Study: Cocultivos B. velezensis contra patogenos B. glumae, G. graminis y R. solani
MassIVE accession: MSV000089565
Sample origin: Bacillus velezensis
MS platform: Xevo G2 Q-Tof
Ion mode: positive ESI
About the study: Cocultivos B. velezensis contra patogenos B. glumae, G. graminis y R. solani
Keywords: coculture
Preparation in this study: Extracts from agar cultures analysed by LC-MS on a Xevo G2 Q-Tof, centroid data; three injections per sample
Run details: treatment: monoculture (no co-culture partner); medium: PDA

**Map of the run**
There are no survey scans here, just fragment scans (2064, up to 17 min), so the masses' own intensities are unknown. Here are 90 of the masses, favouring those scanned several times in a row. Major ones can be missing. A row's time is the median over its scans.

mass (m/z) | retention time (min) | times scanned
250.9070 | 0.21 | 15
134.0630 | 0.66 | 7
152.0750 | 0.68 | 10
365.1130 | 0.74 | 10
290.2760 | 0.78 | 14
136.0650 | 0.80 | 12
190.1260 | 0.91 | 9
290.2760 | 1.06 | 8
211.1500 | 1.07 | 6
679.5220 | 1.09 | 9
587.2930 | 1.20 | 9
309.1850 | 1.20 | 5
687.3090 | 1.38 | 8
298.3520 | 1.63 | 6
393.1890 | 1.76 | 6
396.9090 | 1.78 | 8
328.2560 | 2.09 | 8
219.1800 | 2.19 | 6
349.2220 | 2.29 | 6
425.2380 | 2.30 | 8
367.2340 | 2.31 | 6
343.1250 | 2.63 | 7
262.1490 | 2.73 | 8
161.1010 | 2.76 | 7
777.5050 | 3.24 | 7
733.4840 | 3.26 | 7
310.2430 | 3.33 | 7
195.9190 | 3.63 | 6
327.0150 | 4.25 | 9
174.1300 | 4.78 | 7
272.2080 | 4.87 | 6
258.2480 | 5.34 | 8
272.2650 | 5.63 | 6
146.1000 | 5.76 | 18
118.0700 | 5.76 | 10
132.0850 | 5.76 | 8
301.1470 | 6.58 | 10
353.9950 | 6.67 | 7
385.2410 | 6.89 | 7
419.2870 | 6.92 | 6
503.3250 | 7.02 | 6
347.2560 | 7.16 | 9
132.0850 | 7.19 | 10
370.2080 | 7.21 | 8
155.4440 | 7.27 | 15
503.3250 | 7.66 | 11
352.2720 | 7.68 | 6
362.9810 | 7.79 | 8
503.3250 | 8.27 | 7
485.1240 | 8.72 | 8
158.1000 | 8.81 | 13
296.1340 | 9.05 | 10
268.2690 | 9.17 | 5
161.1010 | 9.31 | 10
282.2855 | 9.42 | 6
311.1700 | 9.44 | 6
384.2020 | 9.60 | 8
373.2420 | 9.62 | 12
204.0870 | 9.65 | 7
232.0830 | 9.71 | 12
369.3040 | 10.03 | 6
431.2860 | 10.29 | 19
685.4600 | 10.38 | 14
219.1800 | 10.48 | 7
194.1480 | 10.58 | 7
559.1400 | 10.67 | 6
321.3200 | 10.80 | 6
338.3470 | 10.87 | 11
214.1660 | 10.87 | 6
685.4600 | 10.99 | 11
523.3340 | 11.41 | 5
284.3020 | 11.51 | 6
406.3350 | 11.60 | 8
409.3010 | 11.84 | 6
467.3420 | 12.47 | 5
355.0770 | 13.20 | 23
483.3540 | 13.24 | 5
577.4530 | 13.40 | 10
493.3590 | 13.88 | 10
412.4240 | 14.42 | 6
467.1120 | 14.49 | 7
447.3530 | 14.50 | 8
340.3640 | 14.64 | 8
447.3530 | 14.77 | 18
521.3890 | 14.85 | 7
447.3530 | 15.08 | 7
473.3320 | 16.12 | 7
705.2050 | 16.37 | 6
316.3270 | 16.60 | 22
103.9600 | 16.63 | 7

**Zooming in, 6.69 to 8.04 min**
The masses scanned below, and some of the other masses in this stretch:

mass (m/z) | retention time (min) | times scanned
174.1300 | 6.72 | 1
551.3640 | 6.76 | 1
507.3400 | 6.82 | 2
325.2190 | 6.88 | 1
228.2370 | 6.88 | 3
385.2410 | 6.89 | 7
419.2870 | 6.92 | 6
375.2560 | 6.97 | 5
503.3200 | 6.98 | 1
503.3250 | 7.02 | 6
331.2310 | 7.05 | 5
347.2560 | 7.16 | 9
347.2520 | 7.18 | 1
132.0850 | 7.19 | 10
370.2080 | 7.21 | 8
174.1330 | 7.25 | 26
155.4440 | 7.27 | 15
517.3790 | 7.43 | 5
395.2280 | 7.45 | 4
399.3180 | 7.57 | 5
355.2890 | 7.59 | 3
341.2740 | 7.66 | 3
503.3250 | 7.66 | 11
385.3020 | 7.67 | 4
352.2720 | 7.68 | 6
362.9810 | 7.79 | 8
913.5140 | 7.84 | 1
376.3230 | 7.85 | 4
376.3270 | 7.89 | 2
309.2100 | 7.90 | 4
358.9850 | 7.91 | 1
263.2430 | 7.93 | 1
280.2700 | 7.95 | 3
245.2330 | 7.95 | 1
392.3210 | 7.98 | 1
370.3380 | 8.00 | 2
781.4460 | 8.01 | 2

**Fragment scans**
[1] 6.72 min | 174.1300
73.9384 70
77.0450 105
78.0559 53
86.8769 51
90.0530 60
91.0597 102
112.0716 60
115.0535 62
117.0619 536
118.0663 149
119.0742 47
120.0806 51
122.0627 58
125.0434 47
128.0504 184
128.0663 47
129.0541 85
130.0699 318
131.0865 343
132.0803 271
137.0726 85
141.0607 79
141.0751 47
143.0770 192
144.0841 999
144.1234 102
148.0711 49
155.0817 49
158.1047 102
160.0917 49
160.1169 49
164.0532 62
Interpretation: Ion formula probably C12H16N+. A better scan would help confirm this. Some main peaks are unassigned, so the spectrum may be mixed.

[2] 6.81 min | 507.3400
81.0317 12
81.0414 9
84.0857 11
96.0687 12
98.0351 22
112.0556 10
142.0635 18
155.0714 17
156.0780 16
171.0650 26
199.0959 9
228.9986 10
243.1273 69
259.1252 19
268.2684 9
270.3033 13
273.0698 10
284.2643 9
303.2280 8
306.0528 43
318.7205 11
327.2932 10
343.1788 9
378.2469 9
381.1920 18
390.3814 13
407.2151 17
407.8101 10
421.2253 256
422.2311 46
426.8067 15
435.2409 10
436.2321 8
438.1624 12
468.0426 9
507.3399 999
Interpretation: By mass alone: 156.0780 C6H10N3O2+, 155.0714 C8H11O3+, 98.0351 C3H4N3O+. No formula scored well. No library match.

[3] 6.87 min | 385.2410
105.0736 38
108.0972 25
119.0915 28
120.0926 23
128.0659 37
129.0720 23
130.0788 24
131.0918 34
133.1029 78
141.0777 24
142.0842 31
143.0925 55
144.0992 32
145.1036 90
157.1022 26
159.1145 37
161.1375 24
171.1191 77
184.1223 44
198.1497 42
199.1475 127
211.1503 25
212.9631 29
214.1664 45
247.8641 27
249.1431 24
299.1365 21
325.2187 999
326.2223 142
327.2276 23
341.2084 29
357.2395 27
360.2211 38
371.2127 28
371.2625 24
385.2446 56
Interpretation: Ion formula probably C24H33O4+.
Peak assignments:
- m/z 385.2446 precursor
- m/z 325.2187 C22H29O2+ (loss of C2H4O2)
- m/z 133.1029 C10H13+

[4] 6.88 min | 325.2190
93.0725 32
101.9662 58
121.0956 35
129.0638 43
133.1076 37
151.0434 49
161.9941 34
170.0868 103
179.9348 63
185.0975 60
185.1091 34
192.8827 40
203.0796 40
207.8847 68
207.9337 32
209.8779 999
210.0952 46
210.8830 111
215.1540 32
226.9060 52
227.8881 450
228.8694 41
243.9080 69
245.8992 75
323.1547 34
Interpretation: Ion formula probably C22H29O2+. May be an in-source fragment. Some main peaks are unassigned, so the spectrum may be mixed.

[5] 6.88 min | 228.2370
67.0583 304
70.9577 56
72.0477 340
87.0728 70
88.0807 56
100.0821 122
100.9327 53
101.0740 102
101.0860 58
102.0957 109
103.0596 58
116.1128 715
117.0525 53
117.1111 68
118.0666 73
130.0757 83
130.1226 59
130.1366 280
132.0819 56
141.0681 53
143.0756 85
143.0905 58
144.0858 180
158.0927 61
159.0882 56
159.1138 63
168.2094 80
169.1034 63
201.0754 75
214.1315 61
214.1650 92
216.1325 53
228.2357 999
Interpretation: No formula scored well. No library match.

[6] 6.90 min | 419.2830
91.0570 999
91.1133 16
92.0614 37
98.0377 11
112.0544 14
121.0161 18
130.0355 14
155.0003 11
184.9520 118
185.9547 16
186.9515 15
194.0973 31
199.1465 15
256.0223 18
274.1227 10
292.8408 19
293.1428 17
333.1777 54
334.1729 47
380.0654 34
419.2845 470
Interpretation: Ion formula probably C25H39O5+. A better scan would help confirm this. Some main peaks are unassigned, so the spectrum may be mixed.

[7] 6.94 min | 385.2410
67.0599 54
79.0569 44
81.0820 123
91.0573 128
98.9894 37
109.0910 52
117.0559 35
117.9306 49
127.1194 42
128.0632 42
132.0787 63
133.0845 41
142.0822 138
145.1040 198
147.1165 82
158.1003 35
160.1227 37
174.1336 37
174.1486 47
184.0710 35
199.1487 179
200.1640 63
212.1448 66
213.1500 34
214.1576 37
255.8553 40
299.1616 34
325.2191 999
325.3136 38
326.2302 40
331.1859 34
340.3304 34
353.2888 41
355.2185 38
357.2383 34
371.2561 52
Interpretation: Composition C24H33O4+; not identified further.
Peak assignments:
- m/z 325.2191 C22H29O2+ (loss of C2H4O2)
- m/z 199.1487 C15H19+

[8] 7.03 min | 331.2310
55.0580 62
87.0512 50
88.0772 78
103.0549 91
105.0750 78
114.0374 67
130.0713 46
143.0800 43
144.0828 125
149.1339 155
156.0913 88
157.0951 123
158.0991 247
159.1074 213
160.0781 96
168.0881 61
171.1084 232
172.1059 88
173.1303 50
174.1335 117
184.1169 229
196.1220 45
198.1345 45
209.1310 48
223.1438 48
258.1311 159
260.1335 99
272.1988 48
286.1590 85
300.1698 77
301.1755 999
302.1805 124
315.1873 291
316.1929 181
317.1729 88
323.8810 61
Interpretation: By mass alone: 103.0549 C8H7+. No formula scored well. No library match.

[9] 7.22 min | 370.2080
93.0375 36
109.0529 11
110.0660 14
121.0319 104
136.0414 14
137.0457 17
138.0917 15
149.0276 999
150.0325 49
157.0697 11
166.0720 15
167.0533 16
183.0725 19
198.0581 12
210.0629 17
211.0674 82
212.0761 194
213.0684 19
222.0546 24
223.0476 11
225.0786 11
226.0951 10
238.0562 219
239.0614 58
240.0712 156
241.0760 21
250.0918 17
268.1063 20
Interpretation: Tentative formulas, best first: C19H32NO4S+ 0.53. If right, neutral C19H31NO4S, [M+H]+. Under C19H32NO4S+: fragment formulas: 240.0712 C11H14NO3S+, 212.0761 C10H14NO2S+, 149.0276 C5H9O3S+, 121.0319 C4H9O2S+. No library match.

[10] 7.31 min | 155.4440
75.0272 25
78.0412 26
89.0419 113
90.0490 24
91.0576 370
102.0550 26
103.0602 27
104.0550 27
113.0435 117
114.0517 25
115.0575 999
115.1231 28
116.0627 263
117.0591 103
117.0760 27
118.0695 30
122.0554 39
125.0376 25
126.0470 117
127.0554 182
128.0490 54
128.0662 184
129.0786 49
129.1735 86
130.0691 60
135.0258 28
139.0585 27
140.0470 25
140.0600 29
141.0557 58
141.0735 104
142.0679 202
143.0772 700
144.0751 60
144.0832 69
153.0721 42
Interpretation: No formula scored well. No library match.

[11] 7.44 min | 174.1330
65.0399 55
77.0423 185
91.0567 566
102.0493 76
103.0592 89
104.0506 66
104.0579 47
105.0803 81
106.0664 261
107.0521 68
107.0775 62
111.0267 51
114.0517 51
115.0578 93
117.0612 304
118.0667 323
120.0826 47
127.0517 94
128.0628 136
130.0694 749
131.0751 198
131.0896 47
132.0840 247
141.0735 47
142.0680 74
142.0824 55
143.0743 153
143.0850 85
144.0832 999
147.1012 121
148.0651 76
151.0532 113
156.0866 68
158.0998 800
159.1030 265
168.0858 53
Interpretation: No formula scored well. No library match.

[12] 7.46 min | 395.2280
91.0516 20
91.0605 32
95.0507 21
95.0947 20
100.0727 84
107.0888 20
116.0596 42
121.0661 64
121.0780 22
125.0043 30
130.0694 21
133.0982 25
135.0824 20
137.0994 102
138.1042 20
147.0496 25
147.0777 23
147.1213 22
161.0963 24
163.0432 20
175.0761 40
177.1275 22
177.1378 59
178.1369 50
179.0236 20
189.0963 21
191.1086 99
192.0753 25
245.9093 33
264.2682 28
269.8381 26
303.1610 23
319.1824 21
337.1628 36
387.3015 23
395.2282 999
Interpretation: By mass alone: 147.0777 C5H11N2O3+, 133.0982 C5H13N2O2+, 121.0661 C8H9O+. No formula scored well. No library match.

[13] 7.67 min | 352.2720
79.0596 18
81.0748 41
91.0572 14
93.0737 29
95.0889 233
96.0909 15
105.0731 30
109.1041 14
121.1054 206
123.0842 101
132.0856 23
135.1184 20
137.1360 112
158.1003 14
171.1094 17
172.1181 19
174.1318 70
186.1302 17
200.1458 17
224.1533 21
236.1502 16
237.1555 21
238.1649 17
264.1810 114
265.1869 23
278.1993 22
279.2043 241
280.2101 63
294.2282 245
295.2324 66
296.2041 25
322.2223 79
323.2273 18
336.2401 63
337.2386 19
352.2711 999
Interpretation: Ion formula probably C17H38NO6+. This spectrum alone may not be enough to confirm it.

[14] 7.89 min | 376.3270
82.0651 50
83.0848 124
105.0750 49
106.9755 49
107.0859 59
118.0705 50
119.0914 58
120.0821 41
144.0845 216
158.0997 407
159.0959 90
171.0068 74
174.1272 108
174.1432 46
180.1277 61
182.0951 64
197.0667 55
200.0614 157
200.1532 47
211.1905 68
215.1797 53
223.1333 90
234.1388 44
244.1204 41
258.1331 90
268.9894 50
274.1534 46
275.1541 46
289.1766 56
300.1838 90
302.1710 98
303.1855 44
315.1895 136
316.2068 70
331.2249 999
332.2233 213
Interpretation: By mass alone: 107.0859 C8H11+, 82.0651 C5H8N+. No formula scored well. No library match.

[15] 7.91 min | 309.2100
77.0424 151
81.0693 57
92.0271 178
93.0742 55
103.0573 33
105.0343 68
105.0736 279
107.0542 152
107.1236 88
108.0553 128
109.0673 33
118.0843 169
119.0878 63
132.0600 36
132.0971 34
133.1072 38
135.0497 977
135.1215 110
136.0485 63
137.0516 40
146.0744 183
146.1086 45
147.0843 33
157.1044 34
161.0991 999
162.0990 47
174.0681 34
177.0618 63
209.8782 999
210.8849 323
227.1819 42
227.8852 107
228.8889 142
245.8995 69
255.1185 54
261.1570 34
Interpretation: Ion formula probably C18H29O4+. This spectrum alone may not be enough to confirm it. Some main peaks are unassigned, so the spectrum may be mixed.

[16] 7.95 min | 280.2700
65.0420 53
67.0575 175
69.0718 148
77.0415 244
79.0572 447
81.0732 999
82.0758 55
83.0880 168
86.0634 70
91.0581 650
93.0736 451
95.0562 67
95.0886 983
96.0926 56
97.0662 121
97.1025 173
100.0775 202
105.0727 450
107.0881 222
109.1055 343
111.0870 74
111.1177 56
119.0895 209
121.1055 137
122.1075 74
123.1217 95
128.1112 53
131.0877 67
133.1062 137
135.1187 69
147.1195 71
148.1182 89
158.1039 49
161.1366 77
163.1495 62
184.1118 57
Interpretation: No formula scored well. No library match.

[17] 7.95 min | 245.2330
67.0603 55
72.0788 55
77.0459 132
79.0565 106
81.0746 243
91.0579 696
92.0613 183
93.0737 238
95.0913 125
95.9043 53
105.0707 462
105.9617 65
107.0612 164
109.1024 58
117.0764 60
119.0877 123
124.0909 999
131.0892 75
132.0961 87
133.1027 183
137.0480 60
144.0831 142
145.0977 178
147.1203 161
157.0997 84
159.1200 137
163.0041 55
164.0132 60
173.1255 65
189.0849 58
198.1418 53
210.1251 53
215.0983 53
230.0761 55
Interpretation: No formula scored well. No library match.

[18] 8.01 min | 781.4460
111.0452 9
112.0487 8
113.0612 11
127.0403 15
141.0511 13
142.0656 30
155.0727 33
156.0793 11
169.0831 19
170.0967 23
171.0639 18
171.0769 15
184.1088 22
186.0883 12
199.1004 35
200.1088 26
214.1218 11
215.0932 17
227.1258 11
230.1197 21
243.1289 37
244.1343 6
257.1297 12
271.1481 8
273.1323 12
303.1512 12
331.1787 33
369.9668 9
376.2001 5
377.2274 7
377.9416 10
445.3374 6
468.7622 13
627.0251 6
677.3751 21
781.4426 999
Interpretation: By mass alone: 171.0769 C7H11N2O3+, 142.0656 C10H8N+, 127.0403 C6H7O3+, 113.0612 C6H9O2+, 111.0452 C6H7O2+. No formula scored well. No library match.

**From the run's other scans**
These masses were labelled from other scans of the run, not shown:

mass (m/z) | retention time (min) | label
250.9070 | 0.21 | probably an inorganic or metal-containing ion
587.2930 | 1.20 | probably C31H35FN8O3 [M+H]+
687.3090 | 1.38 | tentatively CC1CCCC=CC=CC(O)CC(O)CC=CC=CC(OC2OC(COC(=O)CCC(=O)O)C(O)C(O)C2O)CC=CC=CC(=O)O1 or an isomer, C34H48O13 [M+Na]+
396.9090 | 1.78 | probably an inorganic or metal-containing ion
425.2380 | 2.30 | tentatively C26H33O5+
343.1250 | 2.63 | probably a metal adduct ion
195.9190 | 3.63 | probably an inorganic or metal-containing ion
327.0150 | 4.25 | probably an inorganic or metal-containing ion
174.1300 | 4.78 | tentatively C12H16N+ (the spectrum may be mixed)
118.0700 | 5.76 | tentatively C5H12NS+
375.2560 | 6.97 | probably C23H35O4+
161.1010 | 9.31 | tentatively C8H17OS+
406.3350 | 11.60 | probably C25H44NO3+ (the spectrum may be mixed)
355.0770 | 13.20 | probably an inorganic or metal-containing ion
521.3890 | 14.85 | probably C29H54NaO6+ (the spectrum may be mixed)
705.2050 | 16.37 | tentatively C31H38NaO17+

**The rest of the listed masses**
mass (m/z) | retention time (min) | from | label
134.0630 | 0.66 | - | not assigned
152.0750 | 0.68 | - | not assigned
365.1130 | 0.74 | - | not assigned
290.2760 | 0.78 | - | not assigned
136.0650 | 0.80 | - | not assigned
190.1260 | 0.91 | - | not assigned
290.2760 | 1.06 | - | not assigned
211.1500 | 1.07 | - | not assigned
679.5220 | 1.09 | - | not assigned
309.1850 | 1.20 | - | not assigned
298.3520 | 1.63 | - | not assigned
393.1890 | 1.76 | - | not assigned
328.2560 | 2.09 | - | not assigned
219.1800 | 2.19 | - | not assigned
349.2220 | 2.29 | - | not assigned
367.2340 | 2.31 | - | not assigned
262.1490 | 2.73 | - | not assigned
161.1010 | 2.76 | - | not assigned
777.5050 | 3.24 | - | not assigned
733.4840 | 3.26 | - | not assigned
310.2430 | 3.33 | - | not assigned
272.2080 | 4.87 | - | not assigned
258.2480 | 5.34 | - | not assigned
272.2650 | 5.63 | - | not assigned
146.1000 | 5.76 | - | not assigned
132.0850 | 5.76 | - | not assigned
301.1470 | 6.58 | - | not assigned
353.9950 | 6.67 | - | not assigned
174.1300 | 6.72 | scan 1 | tentatively C12H16N+ (the spectrum may be mixed)
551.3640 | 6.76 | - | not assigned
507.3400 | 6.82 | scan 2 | not assigned
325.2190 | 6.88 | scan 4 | tentatively C22H29O2+ (the spectrum may be mixed)
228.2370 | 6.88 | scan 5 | not assigned
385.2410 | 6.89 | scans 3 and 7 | tentatively C24H33O4+
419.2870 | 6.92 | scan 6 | tentatively C25H39O5+ (the spectrum may be mixed)
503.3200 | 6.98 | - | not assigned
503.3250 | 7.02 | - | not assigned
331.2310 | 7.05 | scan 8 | not assigned
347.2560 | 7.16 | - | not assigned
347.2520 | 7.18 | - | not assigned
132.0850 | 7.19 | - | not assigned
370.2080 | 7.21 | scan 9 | not assigned
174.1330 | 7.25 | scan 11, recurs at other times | not assigned (perhaps background, or a peak's tail)
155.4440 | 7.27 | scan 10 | not assigned
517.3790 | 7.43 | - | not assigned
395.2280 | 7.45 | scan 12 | not assigned
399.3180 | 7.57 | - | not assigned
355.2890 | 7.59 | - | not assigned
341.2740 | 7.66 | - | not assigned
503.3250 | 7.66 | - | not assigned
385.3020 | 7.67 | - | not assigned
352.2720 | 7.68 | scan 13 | tentatively C17H38NO6+
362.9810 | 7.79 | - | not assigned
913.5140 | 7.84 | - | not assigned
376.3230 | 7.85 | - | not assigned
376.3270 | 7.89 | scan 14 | not assigned
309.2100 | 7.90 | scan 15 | tentatively C18H29O4+ (the spectrum may be mixed)
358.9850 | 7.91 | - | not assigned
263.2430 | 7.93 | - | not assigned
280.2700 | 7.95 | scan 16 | not assigned
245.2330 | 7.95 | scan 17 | not assigned
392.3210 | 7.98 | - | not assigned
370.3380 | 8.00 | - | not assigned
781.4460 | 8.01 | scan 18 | not assigned
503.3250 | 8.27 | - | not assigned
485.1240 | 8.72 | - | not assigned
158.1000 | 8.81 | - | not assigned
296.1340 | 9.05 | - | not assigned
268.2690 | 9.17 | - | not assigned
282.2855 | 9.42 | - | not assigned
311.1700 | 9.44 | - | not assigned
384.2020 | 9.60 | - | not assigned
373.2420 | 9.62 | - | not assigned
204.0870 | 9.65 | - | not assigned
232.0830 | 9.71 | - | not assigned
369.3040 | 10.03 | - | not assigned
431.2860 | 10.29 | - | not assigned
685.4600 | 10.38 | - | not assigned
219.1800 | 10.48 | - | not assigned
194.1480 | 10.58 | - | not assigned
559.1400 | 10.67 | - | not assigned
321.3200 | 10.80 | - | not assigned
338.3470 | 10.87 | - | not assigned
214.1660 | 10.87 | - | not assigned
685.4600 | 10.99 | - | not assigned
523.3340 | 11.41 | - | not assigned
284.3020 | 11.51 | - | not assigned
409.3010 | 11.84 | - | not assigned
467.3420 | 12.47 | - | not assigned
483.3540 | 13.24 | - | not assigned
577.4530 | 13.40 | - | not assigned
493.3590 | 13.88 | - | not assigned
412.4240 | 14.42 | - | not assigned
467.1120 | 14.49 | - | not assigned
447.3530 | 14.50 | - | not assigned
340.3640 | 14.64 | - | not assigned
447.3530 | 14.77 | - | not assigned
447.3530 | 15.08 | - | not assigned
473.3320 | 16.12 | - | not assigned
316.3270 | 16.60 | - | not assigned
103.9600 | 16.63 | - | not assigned